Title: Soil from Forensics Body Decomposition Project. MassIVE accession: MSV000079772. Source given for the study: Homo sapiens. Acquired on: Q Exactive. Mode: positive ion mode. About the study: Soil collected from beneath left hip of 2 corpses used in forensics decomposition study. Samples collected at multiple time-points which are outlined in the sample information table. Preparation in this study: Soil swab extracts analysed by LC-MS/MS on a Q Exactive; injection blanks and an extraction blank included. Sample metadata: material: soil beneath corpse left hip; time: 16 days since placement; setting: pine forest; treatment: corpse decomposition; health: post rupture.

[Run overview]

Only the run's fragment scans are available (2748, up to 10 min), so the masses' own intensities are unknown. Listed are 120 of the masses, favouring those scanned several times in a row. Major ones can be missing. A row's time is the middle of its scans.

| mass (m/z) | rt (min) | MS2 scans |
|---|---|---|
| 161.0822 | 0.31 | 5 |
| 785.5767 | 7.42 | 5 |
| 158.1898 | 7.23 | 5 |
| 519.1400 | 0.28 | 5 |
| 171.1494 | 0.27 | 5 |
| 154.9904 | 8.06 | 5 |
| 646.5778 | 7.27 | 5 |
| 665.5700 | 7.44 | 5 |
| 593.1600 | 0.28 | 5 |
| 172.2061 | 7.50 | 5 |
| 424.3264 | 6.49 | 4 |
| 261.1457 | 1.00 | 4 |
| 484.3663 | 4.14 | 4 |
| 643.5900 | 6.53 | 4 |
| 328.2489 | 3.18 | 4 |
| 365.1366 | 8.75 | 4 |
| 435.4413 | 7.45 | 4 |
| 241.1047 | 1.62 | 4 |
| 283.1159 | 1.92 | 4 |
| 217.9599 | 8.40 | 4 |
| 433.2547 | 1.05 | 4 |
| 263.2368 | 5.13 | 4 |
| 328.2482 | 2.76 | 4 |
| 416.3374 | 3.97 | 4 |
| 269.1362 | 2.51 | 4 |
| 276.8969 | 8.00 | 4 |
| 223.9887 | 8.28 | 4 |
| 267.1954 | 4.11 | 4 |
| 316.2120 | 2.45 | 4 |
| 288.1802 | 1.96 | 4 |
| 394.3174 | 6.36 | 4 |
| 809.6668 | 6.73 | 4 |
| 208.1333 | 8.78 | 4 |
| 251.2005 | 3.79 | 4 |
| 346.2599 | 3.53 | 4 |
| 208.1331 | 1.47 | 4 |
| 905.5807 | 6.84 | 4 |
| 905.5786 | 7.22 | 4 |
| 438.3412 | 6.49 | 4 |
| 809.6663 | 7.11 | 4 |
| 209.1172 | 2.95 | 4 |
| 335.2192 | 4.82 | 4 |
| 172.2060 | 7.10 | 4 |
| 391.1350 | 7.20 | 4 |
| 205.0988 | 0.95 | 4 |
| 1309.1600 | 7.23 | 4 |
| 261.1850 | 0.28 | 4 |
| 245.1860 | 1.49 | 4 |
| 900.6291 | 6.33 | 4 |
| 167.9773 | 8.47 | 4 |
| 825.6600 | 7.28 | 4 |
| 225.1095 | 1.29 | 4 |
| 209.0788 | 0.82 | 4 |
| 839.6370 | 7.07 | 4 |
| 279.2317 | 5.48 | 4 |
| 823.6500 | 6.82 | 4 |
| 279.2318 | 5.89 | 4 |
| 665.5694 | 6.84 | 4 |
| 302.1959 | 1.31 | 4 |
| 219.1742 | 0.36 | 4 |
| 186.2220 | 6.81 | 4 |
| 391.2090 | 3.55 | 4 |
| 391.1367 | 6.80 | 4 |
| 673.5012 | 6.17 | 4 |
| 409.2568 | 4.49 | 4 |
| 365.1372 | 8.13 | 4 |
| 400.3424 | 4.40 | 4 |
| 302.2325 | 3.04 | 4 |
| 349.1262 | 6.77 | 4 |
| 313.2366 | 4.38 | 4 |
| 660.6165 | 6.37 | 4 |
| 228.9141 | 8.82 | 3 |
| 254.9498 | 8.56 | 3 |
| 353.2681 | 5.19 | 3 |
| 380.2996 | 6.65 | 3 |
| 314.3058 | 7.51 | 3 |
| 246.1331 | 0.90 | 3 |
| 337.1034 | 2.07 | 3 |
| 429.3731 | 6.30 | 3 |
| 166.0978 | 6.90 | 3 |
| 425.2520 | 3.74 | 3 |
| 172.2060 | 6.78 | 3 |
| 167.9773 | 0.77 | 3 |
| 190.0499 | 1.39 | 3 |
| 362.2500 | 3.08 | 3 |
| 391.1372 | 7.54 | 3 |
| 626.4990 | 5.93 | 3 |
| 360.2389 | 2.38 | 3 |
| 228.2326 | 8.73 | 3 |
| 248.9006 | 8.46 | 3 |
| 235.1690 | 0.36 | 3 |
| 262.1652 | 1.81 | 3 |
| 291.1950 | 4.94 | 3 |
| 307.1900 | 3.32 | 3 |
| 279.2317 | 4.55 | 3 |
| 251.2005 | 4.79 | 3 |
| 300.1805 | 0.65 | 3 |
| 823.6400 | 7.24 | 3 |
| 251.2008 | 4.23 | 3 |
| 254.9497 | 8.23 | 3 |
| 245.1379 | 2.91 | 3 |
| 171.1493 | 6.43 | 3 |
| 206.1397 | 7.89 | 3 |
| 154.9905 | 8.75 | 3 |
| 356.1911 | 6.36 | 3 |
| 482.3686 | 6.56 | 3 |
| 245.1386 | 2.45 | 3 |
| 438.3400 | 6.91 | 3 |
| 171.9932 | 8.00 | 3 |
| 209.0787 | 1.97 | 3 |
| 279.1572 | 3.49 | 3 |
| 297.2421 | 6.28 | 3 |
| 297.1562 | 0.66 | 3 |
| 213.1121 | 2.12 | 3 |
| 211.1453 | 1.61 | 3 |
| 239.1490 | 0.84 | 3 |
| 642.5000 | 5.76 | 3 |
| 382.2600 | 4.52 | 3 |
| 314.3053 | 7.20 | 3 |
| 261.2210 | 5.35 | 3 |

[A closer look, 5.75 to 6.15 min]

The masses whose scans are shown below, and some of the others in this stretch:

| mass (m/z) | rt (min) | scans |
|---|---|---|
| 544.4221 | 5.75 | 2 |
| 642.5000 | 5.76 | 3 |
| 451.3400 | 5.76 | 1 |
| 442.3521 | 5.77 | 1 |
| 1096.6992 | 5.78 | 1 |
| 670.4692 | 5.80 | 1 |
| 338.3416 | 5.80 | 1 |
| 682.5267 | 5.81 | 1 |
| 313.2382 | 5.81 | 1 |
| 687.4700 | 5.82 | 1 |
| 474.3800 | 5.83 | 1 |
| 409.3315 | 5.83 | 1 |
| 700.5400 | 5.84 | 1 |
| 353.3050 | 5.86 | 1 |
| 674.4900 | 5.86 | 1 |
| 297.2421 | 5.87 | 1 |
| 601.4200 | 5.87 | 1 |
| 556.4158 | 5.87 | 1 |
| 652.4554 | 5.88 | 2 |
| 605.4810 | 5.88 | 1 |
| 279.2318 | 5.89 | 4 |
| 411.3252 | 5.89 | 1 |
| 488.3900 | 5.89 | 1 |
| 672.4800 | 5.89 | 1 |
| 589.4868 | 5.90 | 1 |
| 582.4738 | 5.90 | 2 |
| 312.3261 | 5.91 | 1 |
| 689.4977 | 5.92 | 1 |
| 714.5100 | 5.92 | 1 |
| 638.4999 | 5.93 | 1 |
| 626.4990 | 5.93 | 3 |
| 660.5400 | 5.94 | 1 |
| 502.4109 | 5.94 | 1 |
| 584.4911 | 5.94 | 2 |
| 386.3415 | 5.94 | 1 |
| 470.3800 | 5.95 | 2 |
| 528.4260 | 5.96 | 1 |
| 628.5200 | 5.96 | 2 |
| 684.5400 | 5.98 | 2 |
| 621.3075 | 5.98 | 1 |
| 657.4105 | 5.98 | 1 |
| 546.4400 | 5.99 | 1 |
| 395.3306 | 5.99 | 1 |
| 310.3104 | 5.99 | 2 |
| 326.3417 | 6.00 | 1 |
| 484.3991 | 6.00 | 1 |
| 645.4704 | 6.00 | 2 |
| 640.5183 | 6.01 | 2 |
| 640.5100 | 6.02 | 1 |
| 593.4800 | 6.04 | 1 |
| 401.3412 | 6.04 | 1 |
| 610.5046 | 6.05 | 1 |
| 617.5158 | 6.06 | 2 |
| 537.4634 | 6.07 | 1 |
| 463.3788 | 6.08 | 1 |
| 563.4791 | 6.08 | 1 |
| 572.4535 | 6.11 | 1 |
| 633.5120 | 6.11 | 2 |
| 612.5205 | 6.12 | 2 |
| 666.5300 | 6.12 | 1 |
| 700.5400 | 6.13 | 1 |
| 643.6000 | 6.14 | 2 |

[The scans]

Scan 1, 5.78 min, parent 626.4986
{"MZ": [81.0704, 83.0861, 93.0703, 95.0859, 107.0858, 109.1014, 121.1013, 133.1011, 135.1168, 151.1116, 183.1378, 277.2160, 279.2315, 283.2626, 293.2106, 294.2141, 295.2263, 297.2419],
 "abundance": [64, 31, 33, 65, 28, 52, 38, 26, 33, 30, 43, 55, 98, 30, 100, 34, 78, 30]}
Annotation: Likely formula C36H64O7 ([M+NH4]+, ion C36H68NO7+). Likely class: Fatty Acyls.
Peak assignments:
81.0704: C6H9+
83.0861: C6H11+
93.0703: C7H9+
95.0859: C7H11+
107.0858: C8H11+
109.1014: C8H13+
151.1116: C10H15O+
183.1378: C11H19O2+
277.2160: C18H29O2+
279.2315: C18H31O2+
283.2626: C18H35O2+
293.2106: C18H29O3+
295.2263: C18H31O3+
297.2419: C18H33O3+

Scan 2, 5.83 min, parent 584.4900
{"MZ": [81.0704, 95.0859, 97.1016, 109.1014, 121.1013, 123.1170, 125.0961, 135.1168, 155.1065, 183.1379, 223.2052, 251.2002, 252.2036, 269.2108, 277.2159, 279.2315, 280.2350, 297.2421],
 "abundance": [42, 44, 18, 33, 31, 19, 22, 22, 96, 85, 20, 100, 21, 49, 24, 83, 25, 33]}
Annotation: Small ions: 155.1065 C9H15O2+, 125.0961 C8H13O+, 123.1170 C9H15+, 109.1014 C8H13+, 97.1016 C7H13+, 95.0859 C7H11+, 81.0704 C6H9+. Candidate ion formulas, none certain: C34H66NO6+ 0.22.

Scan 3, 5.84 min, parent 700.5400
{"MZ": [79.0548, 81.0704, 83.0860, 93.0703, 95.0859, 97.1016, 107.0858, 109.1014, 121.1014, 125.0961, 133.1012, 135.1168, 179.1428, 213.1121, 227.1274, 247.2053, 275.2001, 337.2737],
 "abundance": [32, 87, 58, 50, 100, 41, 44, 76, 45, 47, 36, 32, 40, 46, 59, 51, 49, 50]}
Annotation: Small ions: 125.0961 C8H13O+, 109.1014 C8H13+, 107.0858 C8H11+, 97.1016 C7H13+, 95.0859 C7H11+, 93.0703 C7H9+, 83.0860 C6H11+, 81.0704 C6H9+, 79.0548 C6H7+.

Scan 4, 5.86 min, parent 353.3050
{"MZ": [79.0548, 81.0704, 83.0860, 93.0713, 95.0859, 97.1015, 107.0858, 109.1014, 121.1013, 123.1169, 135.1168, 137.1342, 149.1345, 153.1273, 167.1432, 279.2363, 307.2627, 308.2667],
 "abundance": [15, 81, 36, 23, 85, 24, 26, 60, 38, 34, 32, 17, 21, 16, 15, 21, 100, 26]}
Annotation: Tentatively the lipid FA 20:2;O ethyl ester (C22H40O3, [M+H]+).
Peak assignments:
79.0548: C6H7+
81.0704: C6H9+
83.0860: C6H11+
95.0859: C7H11+
97.1015: C7H13+
107.0858: C8H11+
109.1014: C8H13+
123.1169: C9H15+
153.1273: C10H17O+
167.1432: C11H19O+
307.2627: C20H35O2+ (C2H6O lost)

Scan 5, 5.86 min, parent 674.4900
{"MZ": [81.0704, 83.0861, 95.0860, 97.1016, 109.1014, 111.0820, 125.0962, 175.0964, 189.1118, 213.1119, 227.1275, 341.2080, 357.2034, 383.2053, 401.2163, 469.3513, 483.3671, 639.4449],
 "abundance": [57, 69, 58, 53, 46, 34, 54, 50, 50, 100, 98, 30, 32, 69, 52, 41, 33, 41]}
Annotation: Small ions: 125.0962 C8H13O+, 109.1014 C8H13+, 97.1016 C7H13+, 95.0860 C7H11+, 83.0861 C6H11+, 81.0704 C6H9+.

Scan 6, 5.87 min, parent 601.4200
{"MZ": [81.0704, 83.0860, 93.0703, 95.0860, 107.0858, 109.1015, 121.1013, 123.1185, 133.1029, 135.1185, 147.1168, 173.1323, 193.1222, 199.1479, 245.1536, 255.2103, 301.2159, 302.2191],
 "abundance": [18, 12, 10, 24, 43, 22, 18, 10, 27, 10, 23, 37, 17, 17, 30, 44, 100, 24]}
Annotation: The ion at 301.2159 would be the monomer if this is a proton-bound dimer. Small ions: 173.1323 C13H17+, 147.1168 C11H15+, 109.1015 C8H13+, 107.0858 C8H11+, 95.0860 C7H11+, 93.0703 C7H9+, 83.0860 C6H11+, 81.0704 C6H9+.

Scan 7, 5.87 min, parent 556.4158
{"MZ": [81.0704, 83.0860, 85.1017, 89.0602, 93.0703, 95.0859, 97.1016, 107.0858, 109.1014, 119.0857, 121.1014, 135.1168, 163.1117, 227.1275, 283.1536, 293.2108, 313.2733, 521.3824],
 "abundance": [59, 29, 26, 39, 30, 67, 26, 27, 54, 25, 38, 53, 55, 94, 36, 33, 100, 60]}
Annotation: Small ions: 163.1117 C11H15O+, 119.0857 C9H11+, 109.1014 C8H13+, 107.0858 C8H11+, 97.1016 C7H13+, 95.0859 C7H11+, 93.0703 C7H9+, 89.0602 C4H9O2+, 85.1017 C6H13+, 83.0860 C6H11+, 81.0704 C6H9+.

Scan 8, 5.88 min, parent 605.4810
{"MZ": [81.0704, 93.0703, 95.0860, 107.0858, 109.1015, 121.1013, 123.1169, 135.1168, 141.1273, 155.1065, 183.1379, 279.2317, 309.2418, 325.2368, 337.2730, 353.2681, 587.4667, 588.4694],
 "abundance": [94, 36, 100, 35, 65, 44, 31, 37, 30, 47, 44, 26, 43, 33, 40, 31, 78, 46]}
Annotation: Small ions: 155.1065 C9H15O2+, 141.1273 C9H17O+, 123.1169 C9H15+, 109.1015 C8H13+, 107.0858 C8H11+, 95.0860 C7H11+, 93.0703 C7H9+, 81.0704 C6H9+.

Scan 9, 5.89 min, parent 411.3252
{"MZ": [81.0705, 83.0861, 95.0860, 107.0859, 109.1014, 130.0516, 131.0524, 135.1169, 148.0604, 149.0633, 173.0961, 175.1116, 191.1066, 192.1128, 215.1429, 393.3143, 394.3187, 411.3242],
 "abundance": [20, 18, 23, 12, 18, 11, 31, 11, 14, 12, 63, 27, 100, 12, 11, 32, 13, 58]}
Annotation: Likely formula C28H42O2 ([M+H]+, ion C28H43O2+). Likely class: Steroids and steroid derivatives.
Ranked candidates:
0.12 C=C(CCC(C)C1CCC2C3=C(CCC21C)C1(C)CCC(O)CC1=CC3=O)C(C)C as [M+H]+ (in silico)
0.03 Ergosterol peroxide, CC(C)C(C)C=CC(C)C1CCC2C1(C)CCC1C23C=CC2(CC(O)CCC12C)OO3 as [M+H-H2O]+
0.85 not listed
Peak assignments:
81.0705: C6H9+
83.0861: C6H11+
95.0860: C7H11+
107.0859: C8H11+
109.1014: C8H13+
173.0961: C12H13O+
175.1116: C12H15O+
191.1066: C12H15O2+
215.1429: C15H19O+
393.3143: C28H41O+ (H2O lost)
411.3242: C28H43O2+ (precursor)

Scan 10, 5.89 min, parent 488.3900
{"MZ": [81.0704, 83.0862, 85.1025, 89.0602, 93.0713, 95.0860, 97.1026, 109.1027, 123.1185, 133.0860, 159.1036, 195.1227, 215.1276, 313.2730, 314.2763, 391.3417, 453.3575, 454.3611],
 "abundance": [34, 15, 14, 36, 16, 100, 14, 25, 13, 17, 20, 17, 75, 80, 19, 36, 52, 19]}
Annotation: Small ions: 95.0860 C7H11+, 89.0602 C4H9O2+, 83.0862 C6H11+, 81.0704 C6H9+.

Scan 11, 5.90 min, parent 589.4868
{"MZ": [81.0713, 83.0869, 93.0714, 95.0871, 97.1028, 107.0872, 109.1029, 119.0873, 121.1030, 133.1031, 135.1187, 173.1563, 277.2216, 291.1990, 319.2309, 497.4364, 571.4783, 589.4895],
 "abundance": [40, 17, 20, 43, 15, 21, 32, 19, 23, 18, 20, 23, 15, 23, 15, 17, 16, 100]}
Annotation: Neutral losses: H2O to 571.4783.

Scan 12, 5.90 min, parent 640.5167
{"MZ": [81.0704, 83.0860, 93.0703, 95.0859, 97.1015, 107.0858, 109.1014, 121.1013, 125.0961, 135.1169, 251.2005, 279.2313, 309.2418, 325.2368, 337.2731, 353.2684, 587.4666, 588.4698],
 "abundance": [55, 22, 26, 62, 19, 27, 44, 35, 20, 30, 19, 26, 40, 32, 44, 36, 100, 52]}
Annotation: Ion formula probably C37H70NO7+. The call may need more than this one scan.
Peak assignments:
81.0704: C6H9+
83.0860: C6H11+
93.0703: C7H9+
95.0859: C7H11+
97.1015: C7H13+
107.0858: C8H11+
109.1014: C8H13+
125.0961: C8H13O+
251.2005: C16H27O2+
279.2313: C18H31O2+
309.2418: C19H33O3+
325.2368: C19H33O4+
337.2731: C21H37O3+
353.2684: C21H37O4+
587.4666: C37H63O5+ (2 H2O + NH3 lost)

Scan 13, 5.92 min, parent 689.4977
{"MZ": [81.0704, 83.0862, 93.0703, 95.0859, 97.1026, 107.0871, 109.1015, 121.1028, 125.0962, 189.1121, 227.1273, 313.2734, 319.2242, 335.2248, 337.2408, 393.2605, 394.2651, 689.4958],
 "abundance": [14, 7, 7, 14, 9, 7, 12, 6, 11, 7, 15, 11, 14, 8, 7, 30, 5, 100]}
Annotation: Likely formula C39H70O8 ([M+Na]+, ion C39H70NaO8+). This ion alone may not settle the call.
Peak assignments:
81.0704: C6H9+
83.0862: C6H11+
93.0703: C7H9+
95.0859: C7H11+
109.1015: C8H13+
125.0962: C8H13O+
189.1121: C9H17O4+
227.1273: C12H19O4+
313.2734: C19H37O3+
319.2242: C18H32NaO3+
393.2605: C21H38NaO5+
689.4958: C39H70NaO8+ (precursor)

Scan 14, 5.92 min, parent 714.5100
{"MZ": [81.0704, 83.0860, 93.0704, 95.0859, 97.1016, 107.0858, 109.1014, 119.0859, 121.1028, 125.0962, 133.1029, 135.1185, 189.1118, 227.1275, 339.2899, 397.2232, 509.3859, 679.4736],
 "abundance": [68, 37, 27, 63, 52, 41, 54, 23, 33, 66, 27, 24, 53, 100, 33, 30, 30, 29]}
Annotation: Neutral losses: H2O + NH3 to 679.4736. Small ions: 125.0962 C8H13O+, 119.0859 C9H11+, 109.1014 C8H13+, 107.0858 C8H11+, 97.1016 C7H13+, 95.0859 C7H11+, 93.0704 C7H9+, 83.0860 C6H11+, 81.0704 C6H9+.

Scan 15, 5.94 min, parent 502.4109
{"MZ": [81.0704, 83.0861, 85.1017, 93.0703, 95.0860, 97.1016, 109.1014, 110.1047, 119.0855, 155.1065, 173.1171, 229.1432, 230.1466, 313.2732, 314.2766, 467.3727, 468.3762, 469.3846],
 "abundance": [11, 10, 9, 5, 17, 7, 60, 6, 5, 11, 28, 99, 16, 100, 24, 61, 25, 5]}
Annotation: Ion formula probably C28H56NO6+.
Peak assignments:
81.0704: C6H9+
83.0861: C6H11+
85.1017: C6H13+
93.0703: C7H9+
95.0860: C7H11+
97.1016: C7H13+
109.1014: C8H13+
119.0855: C9H11+
155.1065: C9H15O2+
173.1171: C9H17O3+
229.1432: C12H21O4+
313.2732: C19H37O3+
467.3727: C28H51O5+ (H2O + NH3 lost)

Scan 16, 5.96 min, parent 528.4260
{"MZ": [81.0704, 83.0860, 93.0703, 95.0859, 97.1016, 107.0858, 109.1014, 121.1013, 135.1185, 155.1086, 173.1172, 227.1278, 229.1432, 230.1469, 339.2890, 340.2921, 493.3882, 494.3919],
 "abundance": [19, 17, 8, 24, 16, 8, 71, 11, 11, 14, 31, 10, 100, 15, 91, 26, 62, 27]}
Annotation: Likely formula C30H54O6 ([M+NH4]+, ion C30H58NO6+). Likely class: Glycerolipids.
Peak assignments:
81.0704: C6H9+
83.0860: C6H11+
93.0703: C7H9+
95.0859: C7H11+
97.1016: C7H13+
107.0858: C8H11+
109.1014: C8H13+
173.1172: C9H17O3+
227.1278: C12H19O4+
229.1432: C12H21O4+
339.2890: C21H39O3+
493.3882: C30H53O5+ (H2O + NH3 lost)

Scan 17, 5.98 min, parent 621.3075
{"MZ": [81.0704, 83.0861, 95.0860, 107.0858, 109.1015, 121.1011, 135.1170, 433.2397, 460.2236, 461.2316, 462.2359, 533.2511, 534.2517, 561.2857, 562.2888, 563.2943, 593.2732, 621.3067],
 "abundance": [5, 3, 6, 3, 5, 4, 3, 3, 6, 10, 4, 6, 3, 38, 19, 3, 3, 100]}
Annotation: Likely formula C37H40N4O5 ([M+H]+, ion C37H41N4O5+).
Ranked candidates for C37H40N4O5 [M+H]+:
0.07 C=Cc1c(C)c2cc3nc(c4c5[nH]c(cc6nc(cc1[nH]2)C(C)=C6CC)c(C)c5C(=C)C4(O)C(=O)OC)C(CCC(=O)OCC)C3
0.06 CCC1=C(C)C2=NC1=CC1=C(C)C3=C(O)CC(=C4NC(=CC5=NC(=C2)C(C=CCOC(C)=O)=C5C)C(C)C4CCC(=O)OC)C3=N1
0.87 not listed
Peak assignments:
81.0704: C6H9+
83.0861: C6H11+
95.0860: C7H11+
107.0858: C8H11+
109.1015: C8H13+
433.2397: C29H29N4+
460.2236: C27H30N3O4+
561.2857: C35H37N4O3+ (C2H4O2 lost)
621.3067: C37H41N4O5+ (precursor)

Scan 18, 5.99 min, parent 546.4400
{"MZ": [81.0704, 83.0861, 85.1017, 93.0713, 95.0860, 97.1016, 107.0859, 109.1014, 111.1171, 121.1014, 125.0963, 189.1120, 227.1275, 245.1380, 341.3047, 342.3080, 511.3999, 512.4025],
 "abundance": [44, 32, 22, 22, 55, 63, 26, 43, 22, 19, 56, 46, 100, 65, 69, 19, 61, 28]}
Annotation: Small ions: 125.0963 C8H13O+, 111.1171 C8H15+, 109.1014 C8H13+, 107.0859 C8H11+, 97.1016 C7H13+, 95.0860 C7H11+, 85.1017 C6H13+, 83.0861 C6H11+, 81.0704 C6H9+.

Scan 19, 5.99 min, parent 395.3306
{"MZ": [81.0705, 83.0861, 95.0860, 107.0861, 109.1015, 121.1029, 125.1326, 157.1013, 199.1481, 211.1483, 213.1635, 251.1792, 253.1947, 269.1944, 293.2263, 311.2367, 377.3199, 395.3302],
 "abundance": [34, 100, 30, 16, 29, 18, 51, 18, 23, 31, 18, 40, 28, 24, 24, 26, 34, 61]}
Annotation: Composition C28H43O+; not identified further. Likely class: Steroids and steroid derivatives.
Peak assignments:
81.0705: C6H9+
83.0861: C6H11+
95.0860: C7H11+
107.0861: C8H11+
109.1015: C8H13+
125.1326: C9H17+
157.1013: C12H13+
199.1481: C15H19+
211.1483: C16H19+
213.1635: C16H21+
251.1792: C19H23+
253.1947: C19H25+
293.2263: C22H29+
311.2367: C22H31O+ (C6H12 lost)
377.3199: C28H41+ (H2O lost)
395.3302: C28H43O+ (precursor)

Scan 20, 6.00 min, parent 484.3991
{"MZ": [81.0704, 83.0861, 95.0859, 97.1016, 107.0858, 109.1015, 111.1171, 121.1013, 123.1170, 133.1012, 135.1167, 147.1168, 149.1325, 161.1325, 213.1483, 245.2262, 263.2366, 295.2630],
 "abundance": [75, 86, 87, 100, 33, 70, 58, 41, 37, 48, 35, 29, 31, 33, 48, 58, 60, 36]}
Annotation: Ion formula probably C28H54NO5+.
Peak assignments:
81.0704: C6H9+
83.0861: C6H11+
95.0859: C7H11+
97.1016: C7H13+
107.0858: C8H11+
109.1015: C8H13+
111.1171: C8H15+
123.1170: C9H15+
147.1168: C11H15+
149.1325: C11H17+
161.1325: C12H17+
213.1483: C12H21O3+
245.2262: C18H29+
263.2366: C18H31O+
295.2630: C19H35O2+

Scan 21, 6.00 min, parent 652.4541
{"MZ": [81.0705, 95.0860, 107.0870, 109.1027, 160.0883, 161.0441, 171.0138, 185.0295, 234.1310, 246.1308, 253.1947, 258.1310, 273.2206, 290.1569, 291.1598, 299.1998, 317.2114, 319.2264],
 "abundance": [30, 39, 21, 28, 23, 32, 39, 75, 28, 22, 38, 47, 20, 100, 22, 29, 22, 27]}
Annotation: Small ions: 95.0860 C7H11+, 81.0705 C6H9+.

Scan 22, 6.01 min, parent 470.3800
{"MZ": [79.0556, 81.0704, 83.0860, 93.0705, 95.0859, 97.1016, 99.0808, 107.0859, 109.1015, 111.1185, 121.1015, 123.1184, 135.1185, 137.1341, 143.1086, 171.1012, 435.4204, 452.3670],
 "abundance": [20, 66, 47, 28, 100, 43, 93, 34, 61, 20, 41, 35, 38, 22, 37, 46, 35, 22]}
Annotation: Small ions: 109.1015 C8H13+, 107.0859 C8H11+, 99.0808 C6H11O+, 97.1016 C7H13+, 95.0859 C7H11+, 93.0705 C7H9+, 83.0860 C6H11+, 81.0704 C6H9+.

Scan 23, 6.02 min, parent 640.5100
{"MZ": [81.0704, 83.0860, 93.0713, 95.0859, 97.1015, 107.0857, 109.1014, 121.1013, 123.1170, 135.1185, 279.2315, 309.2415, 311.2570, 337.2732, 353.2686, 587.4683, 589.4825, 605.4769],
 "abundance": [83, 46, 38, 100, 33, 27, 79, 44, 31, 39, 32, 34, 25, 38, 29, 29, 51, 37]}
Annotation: Small ions: 123.1170 C9H15+, 109.1014 C8H13+, 107.0857 C8H11+, 97.1015 C7H13+, 95.0859 C7H11+, 83.0860 C6H11+, 81.0704 C6H9+.

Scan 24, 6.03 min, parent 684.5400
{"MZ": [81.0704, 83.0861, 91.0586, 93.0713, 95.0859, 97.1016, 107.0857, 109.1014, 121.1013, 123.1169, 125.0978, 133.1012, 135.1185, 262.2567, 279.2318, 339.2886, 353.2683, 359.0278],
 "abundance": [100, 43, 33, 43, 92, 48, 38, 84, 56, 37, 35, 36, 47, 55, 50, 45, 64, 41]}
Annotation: Appears at about the same time as scan 13, and together they fit one molecule, C39H70O8, as [M+Na]+ there and [M+NH4]+ here. The ion is then C39H74NO8+.
Peak assignments:
81.0704: C6H9+
83.0861: C6H11+
95.0859: C7H11+
97.1016: C7H13+
107.0857: C8H11+
109.1014: C8H13+
123.1169: C9H15+
279.2318: C18H31O2+
339.2886: C21H39O3+
353.2683: C21H37O4+

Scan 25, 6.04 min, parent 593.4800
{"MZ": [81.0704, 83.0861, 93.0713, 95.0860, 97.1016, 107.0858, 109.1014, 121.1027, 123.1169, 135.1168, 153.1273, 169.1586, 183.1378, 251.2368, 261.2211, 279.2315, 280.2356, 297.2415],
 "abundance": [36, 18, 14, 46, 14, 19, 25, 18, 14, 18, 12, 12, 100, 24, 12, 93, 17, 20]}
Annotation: Composition C36H65O6+; not identified further.
Peak assignments:
81.0704: C6H9+
83.0861: C6H11+
95.0860: C7H11+
97.1016: C7H13+
107.0858: C8H11+
109.1014: C8H13+
123.1169: C9H15+
153.1273: C10H17O+
169.1586: C11H21O+
183.1378: C11H19O2+
251.2368: C17H31O+
261.2211: C18H29O+
279.2315: C18H31O2+

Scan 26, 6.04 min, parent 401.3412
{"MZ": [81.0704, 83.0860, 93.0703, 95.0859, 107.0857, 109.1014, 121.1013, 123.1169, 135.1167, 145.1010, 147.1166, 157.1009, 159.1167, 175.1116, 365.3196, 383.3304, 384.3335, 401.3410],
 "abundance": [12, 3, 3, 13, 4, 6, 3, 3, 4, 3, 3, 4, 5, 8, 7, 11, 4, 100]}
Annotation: Putatively 7-Oxocholesterol (C27H44O2, [M+H]+): CC(C)CCCC(C)C1CCC2C3C(=O)C=C4CC(O)CCC4(C)C3CCC12C The isomer Calcidiol (C=C1CCC(O)CC1=CC=C1CCCC2(C)C1CCC2C(C)CCCC(C)(C)O) fits about as well. Belongs to Steroids and steroid derivatives.
Peak assignments:
81.0704: C6H9+
83.0860: C6H11+
93.0703: C7H9+
95.0859: C7H11+
107.0857: C8H11+
109.1014: C8H13+
123.1169: C9H15+
145.1010: C11H13+
147.1166: C11H15+
157.1009: C12H13+
159.1167: C12H15+
175.1116: C12H15O+
365.3196: C27H41+ (2 H2O lost)
383.3304: C27H43O+ (H2O lost)
401.3410: C27H45O2+ (precursor)

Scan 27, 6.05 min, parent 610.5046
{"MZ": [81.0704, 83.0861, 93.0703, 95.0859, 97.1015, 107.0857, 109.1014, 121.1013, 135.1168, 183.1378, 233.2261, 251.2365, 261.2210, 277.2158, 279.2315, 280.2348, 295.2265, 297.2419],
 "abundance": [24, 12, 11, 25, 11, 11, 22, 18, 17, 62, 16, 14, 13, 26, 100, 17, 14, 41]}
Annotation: Ion formula probably C36H68NO6+.
Peak assignments:
81.0704: C6H9+
83.0861: C6H11+
93.0703: C7H9+
95.0859: C7H11+
97.1015: C7H13+
107.0857: C8H11+
109.1014: C8H13+
183.1378: C11H19O2+
233.2261: C17H29+
251.2365: C17H31O+
261.2210: C18H29O+
277.2158: C18H29O2+
279.2315: C18H31O2+
295.2265: C18H31O3+
297.2419: C18H33O3+

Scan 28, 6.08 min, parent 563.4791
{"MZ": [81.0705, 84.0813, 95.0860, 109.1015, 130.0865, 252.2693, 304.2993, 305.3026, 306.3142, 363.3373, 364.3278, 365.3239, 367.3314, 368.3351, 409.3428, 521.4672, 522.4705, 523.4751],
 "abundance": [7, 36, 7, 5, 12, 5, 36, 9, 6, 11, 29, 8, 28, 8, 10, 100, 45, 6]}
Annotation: Ion formula probably C34H63N2O4+.
Peak assignments:
81.0705: C6H9+
84.0813: C5H10N+
95.0860: C7H11+
109.1015: C8H13+
130.0865: C6H12NO2+
252.2693: C17H34N+
304.2993: C21H38N+
363.3373: C23H43N2O+
367.3314: C22H43N2O2+
409.3428: C24H45N2O3+
521.4672: C32H61N2O3+ (C2H2O lost)

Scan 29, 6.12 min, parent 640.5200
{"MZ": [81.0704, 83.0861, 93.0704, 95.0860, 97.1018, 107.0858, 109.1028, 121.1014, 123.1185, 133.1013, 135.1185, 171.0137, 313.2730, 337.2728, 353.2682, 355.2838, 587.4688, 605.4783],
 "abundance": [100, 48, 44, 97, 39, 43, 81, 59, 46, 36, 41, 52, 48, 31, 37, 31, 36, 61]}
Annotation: Small ions: 107.0858 C8H11+, 97.1018 C7H13+, 95.0860 C7H11+, 93.0704 C7H9+, 83.0861 C6H11+, 81.0704 C6H9+.

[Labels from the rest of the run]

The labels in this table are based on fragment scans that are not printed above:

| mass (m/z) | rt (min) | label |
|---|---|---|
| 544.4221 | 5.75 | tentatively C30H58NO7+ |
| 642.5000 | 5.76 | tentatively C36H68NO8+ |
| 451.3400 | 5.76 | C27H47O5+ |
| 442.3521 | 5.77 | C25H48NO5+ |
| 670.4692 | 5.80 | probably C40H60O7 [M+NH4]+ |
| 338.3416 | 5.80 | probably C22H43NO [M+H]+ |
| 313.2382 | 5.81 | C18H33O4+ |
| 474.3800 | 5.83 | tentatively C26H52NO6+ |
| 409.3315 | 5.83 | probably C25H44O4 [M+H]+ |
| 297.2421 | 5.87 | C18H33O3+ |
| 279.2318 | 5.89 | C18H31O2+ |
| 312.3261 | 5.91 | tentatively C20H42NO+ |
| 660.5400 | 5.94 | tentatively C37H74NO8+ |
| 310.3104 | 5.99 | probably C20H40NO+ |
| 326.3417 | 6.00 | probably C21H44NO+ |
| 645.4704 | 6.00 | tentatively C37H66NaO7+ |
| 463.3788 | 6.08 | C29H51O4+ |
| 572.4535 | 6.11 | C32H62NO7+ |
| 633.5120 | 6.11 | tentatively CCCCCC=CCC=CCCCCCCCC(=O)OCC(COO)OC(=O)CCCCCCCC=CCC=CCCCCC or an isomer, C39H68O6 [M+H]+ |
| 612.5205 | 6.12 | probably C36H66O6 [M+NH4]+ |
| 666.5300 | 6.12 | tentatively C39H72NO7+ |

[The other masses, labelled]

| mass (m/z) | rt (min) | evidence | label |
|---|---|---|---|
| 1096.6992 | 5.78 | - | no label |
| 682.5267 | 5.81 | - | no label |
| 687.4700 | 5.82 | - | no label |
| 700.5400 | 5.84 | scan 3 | no label |
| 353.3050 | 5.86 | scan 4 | tentatively FA 20:2;O ethyl ester, C22H40O3 [M+H]+ |
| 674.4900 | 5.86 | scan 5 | no label |
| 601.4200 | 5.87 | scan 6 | no label |
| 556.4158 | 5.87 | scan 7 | no label |
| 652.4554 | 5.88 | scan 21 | no label |
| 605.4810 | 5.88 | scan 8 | no label |
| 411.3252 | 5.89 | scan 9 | probably C28H42O2 [M+H]+ |
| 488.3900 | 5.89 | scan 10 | no label |
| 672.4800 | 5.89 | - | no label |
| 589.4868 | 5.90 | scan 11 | no label |
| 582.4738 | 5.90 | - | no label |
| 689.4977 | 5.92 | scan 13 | probably C39H70O8 [M+Na]+ |
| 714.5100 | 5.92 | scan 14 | no label |
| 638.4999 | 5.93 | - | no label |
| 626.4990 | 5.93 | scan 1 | probably C36H64O7 [M+NH4]+ |
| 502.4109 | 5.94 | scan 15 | tentatively C28H56NO6+ |
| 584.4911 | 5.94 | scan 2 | no label |
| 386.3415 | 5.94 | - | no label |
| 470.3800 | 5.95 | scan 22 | no label |
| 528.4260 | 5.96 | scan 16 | probably C30H54O6 [M+NH4]+ |
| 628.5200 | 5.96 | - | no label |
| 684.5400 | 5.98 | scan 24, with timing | probably [M+NH4]+ of the molecule that gives 689.4977 (C39H70O8) |
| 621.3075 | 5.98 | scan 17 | probably C37H40N4O5 [M+H]+ |
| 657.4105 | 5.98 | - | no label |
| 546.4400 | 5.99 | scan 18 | no label |
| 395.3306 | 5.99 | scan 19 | C28H43O+ |
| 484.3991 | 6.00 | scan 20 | tentatively C28H54NO5+ |
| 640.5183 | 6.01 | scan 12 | tentatively C37H70NO7+ |
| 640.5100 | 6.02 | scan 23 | no label |
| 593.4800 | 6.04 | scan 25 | C36H65O6+ |
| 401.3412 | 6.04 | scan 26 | putatively 7-Oxocholesterol or an isomer, C27H44O2 [M+H]+ |
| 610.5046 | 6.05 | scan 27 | tentatively C36H68NO6+ |
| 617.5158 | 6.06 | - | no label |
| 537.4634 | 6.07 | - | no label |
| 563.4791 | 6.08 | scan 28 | tentatively C34H63N2O4+ |
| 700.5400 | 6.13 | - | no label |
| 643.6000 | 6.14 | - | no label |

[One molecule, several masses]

- At 5.92 min, 2 masses probably come from one molecule, C39H70O8: 689.4977 [M+Na]+ and 684.5400 [M+NH4]+.